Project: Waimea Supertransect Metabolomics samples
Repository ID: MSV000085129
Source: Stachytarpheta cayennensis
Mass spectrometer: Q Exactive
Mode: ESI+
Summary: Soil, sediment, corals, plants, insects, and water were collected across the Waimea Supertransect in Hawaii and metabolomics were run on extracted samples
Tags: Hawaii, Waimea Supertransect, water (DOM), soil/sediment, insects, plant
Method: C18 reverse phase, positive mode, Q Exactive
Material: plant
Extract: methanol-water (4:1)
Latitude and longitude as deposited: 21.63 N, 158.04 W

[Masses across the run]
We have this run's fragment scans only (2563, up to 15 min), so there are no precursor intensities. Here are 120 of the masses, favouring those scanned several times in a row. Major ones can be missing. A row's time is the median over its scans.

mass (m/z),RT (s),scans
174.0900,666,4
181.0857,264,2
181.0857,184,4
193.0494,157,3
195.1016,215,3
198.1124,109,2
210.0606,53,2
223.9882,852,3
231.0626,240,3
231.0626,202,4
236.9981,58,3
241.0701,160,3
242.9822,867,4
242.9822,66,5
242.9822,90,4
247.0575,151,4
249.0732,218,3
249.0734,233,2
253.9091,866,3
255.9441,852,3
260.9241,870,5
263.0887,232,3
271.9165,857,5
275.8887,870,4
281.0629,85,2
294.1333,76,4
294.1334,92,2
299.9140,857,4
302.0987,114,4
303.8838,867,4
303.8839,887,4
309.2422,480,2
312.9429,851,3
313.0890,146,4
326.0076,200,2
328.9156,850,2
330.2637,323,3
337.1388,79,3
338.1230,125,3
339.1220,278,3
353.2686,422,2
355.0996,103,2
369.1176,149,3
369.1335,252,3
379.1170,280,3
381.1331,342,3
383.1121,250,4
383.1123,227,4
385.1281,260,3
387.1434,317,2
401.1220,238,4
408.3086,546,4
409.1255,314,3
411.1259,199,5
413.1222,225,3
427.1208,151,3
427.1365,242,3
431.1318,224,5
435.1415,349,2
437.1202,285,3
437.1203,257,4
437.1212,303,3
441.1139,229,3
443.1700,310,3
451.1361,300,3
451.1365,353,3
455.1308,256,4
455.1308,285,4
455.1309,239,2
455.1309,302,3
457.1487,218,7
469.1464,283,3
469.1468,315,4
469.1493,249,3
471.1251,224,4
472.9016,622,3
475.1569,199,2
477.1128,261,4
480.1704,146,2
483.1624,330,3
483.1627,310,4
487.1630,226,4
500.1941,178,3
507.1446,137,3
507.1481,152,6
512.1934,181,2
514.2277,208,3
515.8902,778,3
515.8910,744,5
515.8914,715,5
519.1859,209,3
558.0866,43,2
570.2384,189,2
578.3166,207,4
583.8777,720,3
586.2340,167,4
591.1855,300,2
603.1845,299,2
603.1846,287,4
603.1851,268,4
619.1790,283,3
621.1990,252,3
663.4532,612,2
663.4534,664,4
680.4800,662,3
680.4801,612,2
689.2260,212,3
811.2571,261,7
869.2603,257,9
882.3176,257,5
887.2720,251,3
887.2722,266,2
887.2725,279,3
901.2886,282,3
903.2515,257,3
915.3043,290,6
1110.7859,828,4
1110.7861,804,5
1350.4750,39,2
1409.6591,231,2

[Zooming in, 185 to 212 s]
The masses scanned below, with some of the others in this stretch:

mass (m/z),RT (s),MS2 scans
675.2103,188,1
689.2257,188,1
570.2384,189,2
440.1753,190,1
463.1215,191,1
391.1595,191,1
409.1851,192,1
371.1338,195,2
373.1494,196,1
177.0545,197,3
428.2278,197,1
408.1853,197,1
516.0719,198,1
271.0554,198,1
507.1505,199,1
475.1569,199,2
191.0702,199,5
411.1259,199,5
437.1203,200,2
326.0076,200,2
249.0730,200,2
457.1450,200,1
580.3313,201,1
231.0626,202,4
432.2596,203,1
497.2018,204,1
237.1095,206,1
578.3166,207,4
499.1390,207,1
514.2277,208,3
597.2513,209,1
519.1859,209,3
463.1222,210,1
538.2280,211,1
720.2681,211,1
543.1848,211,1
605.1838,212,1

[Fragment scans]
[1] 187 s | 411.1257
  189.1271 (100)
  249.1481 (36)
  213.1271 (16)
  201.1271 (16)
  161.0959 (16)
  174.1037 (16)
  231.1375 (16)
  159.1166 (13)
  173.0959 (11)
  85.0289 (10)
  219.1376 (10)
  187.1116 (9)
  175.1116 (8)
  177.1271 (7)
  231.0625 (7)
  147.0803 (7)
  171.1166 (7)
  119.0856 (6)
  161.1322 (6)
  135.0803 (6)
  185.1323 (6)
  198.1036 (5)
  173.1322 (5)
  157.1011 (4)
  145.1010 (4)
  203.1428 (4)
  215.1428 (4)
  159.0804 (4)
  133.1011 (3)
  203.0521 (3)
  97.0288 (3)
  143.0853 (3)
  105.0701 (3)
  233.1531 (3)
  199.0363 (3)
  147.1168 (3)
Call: Likely formula C17H24O10 ([M+Na]+, ion C17H24NaO10+). Confidence 0.90.
Peak assignments:
249.1481 C15H21O3+
231.1375 C15H19O2+
231.0625 C11H12NaO4+
219.1376 C14H19O2+
215.1428 C15H19O+
213.1271 C15H17O+
203.1428 C14H19O+
201.1271 C14H17O+
189.1271 C13H17O+
187.1116 C13H15O+
185.1323 C14H17+
177.1271 C12H17O+
175.1116 C12H15O+
174.1037 C12H14O+•
173.1322 C13H17+
173.0959 C12H13O+
171.1166 C13H15+
161.1322 C12H17+
161.0959 C11H13O+
159.1166 C12H15+
157.1011 C12H13+
147.0803 C10H11O+
145.1010 C11H13+
135.0803 C9H11O+
119.0856 C9H11+
85.0289 C4H5O2+

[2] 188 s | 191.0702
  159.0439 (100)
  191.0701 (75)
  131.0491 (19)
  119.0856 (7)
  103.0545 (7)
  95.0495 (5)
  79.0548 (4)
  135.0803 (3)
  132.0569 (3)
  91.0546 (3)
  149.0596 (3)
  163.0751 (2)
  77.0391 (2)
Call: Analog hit: IsoFerulic acid | COc1ccc(C=CC(=O)O)cc1O | [M+H-H2O]+ | delta +14.0157 | +CH2. That gives C11H11O3+. Treat the relationship as a lead only.
Peak assignments:
191.0701 C11H11O3+ precursor
163.0751 C10H11O2+ (loss of CO)
159.0439 C10H7O2+ (loss of CH4O)
149.0596 C9H9O2+ (loss of C2H2O)
135.0803 C9H11O+ (loss of C2O2)
131.0491 C9H7O+ (loss of C2H4O2)
119.0856 C9H11+ (loss of C2O3)
103.0545 C8H7+ (loss of C3H4O3)

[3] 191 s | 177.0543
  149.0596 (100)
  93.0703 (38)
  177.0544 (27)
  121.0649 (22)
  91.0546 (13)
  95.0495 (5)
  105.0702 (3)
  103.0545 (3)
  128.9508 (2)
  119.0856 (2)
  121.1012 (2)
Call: Composition C10H9O3+; not identified further. Confidence 1.00. Class: Benzofurans.
Peak assignments:
177.0544 C10H9O3+ precursor
149.0596 C9H9O2+ (loss of CO)
121.0649 C8H9O+ (loss of C2O2)
95.0495 C6H7O+ (loss of C4H2O2)
93.0703 C7H9+ (loss of C3O3)
91.0546 C7H7+ (loss of C3H2O3)

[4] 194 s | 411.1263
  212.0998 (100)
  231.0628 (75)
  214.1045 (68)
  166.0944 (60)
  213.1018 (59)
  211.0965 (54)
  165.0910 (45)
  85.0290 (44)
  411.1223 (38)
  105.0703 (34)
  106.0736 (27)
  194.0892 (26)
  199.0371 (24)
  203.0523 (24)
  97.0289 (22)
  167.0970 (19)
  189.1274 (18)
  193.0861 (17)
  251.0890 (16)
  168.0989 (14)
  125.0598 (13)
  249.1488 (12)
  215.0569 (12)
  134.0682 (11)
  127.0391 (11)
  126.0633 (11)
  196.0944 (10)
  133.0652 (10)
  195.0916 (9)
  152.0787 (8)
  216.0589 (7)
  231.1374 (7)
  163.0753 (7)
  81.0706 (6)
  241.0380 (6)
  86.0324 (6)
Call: Likely formula C17H24O10 ([M+Na]+, ion C17H24NaO10+). Confidence 0.92. Class: Prenol lipids. This scan alone may not settle the call.
Peak assignments:
411.1223 C17H24NaO10+ precursor
251.0890 C11H16NaO5+
249.1488 C15H21O3+
231.1374 C15H19O2+
231.0628 C11H12NaO4+
211.0965 C11H15O4+
203.0523 C6H12NaO6+
199.0371 C10H8NaO3+
193.0861 C11H13O3+
189.1274 C13H17O+
165.0910 C10H13O2+
163.0753 C10H11O2+
133.0652 C9H9O+
127.0391 C6H7O3+
125.0598 C7H9O2+
105.0703 C8H9+
97.0289 C5H5O2+
85.0290 C4H5O2+
81.0706 C6H9+
Possible structures for C17H24O10 [M+Na]+ (probability):
Geniposide, COC(=O)C1=COC(OC2OC(CO)C(O)C(O)C2O)C2C(CO)=CCC12: 28%
7,8-Dehydropenstemonoside, COC(=O)C1=COC(OC2OC(CO)C(O)C(O)C2O)C2C(C)=CC(O)C12: 5%
none of these: 67%

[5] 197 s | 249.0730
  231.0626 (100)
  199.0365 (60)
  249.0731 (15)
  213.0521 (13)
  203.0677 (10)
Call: [M+Na]+ of C11H14O5; best candidate, uncertain: Genipin, COC(=O)C1=COC(O)C2C(CO)=CCC12. Confidence 0.58. Class: Prenol lipids.
Peak assignments:
249.0731 C11H14NaO5+ precursor
231.0626 C11H12NaO4+ (loss of H2O)
203.0677 C10H12NaO3+ (loss of CH2O2)
Possible structures for C11H14O5 [M+Na]+ (probability):
Genipin, COC(=O)C1=COC(O)C2C(CO)=CCC12: 58%
COC(=O)C1=C2CCC(C)=C2C(O)OC1O: 7%
none of these: 35%

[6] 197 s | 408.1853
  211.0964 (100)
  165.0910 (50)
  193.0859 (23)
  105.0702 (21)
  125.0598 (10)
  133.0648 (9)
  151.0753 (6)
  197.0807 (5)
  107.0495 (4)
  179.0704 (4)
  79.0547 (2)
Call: Likely formula C17H26O10 ([M+NH4]+, ion C17H30NO10+). Confidence 1.00. Class: Prenol lipids.
Peak assignments:
211.0964 C11H15O4+
197.0807 C10H13O4+
193.0859 C11H13O3+
165.0910 C10H13O2+
151.0753 C9H11O2+
133.0648 C9H9O+
125.0598 C7H9O2+
107.0495 C7H7O+
105.0702 C8H9+
Possible structures for C17H26O10 [M+NH4]+ (probability):
Mussaenoside, COC(=O)C1=COC(OC2OC(CO)C(O)C(O)C2O)C2C1CCC2(C)O: 13%
COC(=O)C1COC(OC2OC(CO)C(O)C(O)C2O)C2C(CO)=CCC12: 9%
none of these: 78%

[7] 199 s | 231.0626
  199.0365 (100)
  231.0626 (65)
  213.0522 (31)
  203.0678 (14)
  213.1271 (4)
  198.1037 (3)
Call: Best ion formula, uncertain: C11H12NaO4+. Confidence 0.67.
Peak assignments:
231.0626 C11H12NaO4+ precursor
213.0522 C11H10NaO3+ (loss of H2O)
203.0678 C10H12NaO3+ (loss of CO)
199.0365 C10H8NaO3+ (loss of CH4O)

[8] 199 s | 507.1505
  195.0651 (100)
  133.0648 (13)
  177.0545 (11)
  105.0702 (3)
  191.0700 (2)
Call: Best ion formula, uncertain: C24H27O12+. Confidence 0.85.
Peak assignments:
195.0651 C10H11O4+
177.0545 C10H9O3+
133.0648 C9H9O+

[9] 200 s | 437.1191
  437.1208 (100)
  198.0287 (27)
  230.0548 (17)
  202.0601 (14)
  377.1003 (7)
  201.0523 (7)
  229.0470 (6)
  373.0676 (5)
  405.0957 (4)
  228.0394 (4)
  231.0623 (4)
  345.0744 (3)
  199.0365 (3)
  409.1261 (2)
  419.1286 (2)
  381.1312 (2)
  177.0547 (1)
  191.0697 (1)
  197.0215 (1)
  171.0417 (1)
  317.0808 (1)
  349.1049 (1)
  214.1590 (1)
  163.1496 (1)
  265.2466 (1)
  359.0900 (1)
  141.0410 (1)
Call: Composition C22H22NaO8+; not identified further. Confidence 0.95.
Peak assignments:
437.1208 C22H22NaO8+ precursor
409.1261 C21H22NaO7+ (loss of CO)
405.0957 C21H18NaO7+ (loss of CH4O)
381.1312 C20H22NaO6+ (loss of C2O2)
377.1003 C20H18NaO6+ (loss of C2H4O2)
345.0744 C19H14NaO5+ (loss of C3H8O3)
231.0623 C11H12NaO4+
230.0548 C11H11NaO4+•
229.0470 C11H10NaO4+
228.0394 C11H9NaO4+•
202.0601 C10H11NaO3+•
201.0523 C10H10NaO3+
199.0365 C10H8NaO3+
198.0287 C10H7NaO3+•
197.0215 C10H6NaO3+
191.0697 C11H11O3+
177.0547 C10H9O3+
171.0417 C9H8NaO2+

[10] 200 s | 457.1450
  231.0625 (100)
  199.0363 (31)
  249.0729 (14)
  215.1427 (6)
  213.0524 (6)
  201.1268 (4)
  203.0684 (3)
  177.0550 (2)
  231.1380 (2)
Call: Likely formula C22H26O9 ([M+Na]+, ion C22H26NaO9+). Confidence 0.81.
Peak assignments:
249.0729 C11H14NaO5+
231.0625 C11H12NaO4+
215.1427 C15H19O+
213.0524 C11H10NaO3+
201.1268 C14H17O+
199.0363 C10H8NaO3+

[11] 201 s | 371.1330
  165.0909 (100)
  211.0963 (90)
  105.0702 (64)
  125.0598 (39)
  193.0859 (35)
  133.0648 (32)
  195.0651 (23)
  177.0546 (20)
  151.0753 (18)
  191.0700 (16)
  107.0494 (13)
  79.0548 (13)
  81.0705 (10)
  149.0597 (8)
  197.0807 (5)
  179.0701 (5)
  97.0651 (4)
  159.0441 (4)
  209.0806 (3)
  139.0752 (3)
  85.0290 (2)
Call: Composition C17H23O9+; not identified further. Confidence 1.00.
Peak assignments:
211.0963 C11H15O4+
197.0807 C10H13O4+
195.0651 C10H11O4+
193.0859 C11H13O3+
191.0700 C11H11O3+
179.0701 C10H11O3+
177.0546 C10H9O3+
165.0909 C10H13O2+
151.0753 C9H11O2+
149.0597 C9H9O2+
133.0648 C9H9O+
125.0598 C7H9O2+
107.0494 C7H7O+
105.0702 C8H9+
97.0651 C6H9O+
81.0705 C6H9+
79.0548 C6H7+
Possible structures (probability):
Verbenalin, COC(=O)C1=COC(OC2OC(CO)C(O)C(O)C2O)C2C(C)CC(=O)C12 as [M+H-H2O]+: 17%
COC(=O)C1=COC(OC2OC3COC(C3O)C2O)C2C(C)C(=O)CC12 as [M+H]+: 4%
none of these: 79%

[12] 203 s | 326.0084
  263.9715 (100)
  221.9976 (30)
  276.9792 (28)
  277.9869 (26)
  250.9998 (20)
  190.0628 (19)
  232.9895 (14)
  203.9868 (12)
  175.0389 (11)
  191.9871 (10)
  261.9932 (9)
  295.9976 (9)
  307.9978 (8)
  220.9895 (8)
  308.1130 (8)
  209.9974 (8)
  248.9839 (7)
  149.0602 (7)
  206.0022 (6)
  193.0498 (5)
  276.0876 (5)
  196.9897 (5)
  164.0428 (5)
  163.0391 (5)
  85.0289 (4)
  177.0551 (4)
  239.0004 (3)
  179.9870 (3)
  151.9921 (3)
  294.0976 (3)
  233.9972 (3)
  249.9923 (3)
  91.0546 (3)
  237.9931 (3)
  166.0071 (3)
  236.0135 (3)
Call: Reads as metal adduct ion. Confidence 0.72.

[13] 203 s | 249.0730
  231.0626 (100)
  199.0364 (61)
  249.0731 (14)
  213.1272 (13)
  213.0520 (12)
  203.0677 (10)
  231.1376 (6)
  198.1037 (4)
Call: [M+Na]+ of C11H14O5; best candidate, uncertain: Genipin, COC(=O)C1=COC(O)C2C(CO)=CCC12. Confidence 0.58. Class: Prenol lipids.
Peak assignments:
249.0731 C11H14NaO5+ precursor
231.0626 C11H12NaO4+ (loss of H2O)
203.0677 C10H12NaO3+ (loss of CH2O2)
Possible structures for C11H14O5 [M+Na]+ (probability):
Genipin, COC(=O)C1=COC(O)C2C(CO)=CCC12: 58%
COC(=O)C1=C2CCC(C)=C2C(O)OC1O: 7%
none of these: 35%

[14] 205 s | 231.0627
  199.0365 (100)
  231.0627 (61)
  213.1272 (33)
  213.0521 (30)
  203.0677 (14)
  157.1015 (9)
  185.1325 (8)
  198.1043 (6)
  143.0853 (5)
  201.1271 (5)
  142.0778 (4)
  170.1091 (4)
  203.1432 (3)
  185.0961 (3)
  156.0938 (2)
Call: Best ion formula, uncertain: C11H12NaO4+. Confidence 0.67.
Peak assignments:
231.0627 C11H12NaO4+ precursor
213.0521 C11H10NaO3+ (loss of H2O)
203.0677 C10H12NaO3+ (loss of CO)
199.0365 C10H8NaO3+ (loss of CH4O)

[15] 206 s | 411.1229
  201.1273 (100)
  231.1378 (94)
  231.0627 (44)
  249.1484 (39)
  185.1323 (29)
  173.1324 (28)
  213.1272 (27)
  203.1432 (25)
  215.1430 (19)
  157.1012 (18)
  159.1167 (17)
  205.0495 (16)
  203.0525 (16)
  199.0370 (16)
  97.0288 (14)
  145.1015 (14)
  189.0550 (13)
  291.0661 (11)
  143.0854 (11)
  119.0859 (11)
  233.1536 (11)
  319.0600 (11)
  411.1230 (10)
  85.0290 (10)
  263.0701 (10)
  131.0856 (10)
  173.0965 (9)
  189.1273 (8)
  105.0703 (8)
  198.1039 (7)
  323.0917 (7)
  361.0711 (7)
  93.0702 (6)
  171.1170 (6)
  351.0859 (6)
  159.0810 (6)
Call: Fragments with one fitting formula: 173.1324 C13H17+, 171.1170 C13H15+, 159.1167 C12H15+, 157.1012 C12H13+, 145.1015 C11H13+, 143.0854 C11H11+, 131.0856 C10H11+, 119.0859 C9H11+, 105.0703 C8H9+, 97.0288 C5H5O2+, 93.0702 C7H9+, 85.0290 C4H5O2+.

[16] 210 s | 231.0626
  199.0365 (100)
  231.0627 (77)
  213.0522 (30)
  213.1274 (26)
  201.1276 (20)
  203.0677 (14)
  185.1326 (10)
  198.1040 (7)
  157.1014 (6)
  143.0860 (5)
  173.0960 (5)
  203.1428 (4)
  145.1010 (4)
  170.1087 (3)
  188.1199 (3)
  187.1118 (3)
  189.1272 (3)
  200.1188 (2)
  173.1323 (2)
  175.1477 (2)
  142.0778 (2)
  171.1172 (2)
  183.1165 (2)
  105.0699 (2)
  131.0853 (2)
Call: Likely formula C11H12O4 ([M+Na]+, ion C11H12NaO4+). Confidence 0.84.
Peak assignments:
231.0627 C11H12NaO4+ precursor
213.0522 C11H10NaO3+ (loss of H2O)
203.0677 C10H12NaO3+ (loss of CO)
199.0365 C10H8NaO3+ (loss of CH4O)

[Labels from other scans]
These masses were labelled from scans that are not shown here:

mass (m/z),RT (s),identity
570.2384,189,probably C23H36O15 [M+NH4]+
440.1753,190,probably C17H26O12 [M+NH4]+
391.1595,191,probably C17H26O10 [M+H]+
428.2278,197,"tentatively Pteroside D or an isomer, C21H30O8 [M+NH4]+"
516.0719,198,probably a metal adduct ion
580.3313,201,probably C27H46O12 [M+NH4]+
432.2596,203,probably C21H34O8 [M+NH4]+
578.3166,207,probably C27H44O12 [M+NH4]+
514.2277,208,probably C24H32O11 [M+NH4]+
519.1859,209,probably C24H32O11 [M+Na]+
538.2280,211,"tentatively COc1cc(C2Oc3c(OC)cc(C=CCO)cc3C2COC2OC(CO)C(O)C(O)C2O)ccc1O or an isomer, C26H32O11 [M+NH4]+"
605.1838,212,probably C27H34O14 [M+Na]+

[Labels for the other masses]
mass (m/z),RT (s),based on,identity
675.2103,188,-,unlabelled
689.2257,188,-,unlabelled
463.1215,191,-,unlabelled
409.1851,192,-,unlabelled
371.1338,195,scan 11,C17H23O9+
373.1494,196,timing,probably [M+H-H2O]+ of the molecule that gives 408.1853 (C17H26O10)
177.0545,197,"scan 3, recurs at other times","C10H9O3+ (perhaps background, or a peak's tail)"
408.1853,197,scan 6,probably C17H26O10 [M+NH4]+
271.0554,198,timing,probably [M+2Na-H]+ of the molecule that gives 249.0730 (tentatively Genipin)
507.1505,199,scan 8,tentatively C24H27O12+
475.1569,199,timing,probably [2M+Na]+ of the molecule that gives 249.0730 (tentatively Genipin)
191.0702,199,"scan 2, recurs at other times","C11H11O3+ (perhaps background, or a peak's tail)"
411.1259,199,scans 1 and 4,probably C17H24O10 [M+Na]+
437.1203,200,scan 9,C22H22NaO8+
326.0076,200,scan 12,probably a metal adduct ion
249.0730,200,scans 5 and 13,"tentatively Genipin, C11H14O5 [M+Na]+"
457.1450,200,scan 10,probably C22H26O9 [M+Na]+
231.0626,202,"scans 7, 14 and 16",probably C11H12O4 [M+Na]+
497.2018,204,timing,probably [M+H]+ of the molecule that gives 514.2277 (C24H32O11)
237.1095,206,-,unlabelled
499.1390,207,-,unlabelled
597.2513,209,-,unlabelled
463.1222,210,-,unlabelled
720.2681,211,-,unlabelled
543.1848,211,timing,probably [M+Na]+ of the molecule that gives 538.2280 (C26H32O11)

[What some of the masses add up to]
- At 197 s, 2 masses probably come from one molecule, C17H26O10: 408.1853 [M+NH4]+ and 373.1494 [M+H-H2O]+.
- At 200 s, 3 masses probably come from one molecule, tentatively Genipin (C11H14O5): 249.0730 [M+Na]+, 271.0554 [M+2Na-H]+ and 475.1569 [2M+Na]+.
- At 208 s, 2 masses probably come from one molecule, C24H32O11: 514.2277 [M+NH4]+ and 497.2018 [M+H]+.
- At 211 s, 2 masses probably come from one molecule, tentatively COc1cc(C2Oc3c(OC)cc(C=CCO)cc3C2COC2OC(CO)C(O)C(O)C2O)ccc1O or an isomer (C26H32O11): 538.2280 [M+NH4]+ and 543.1848 [M+Na]+.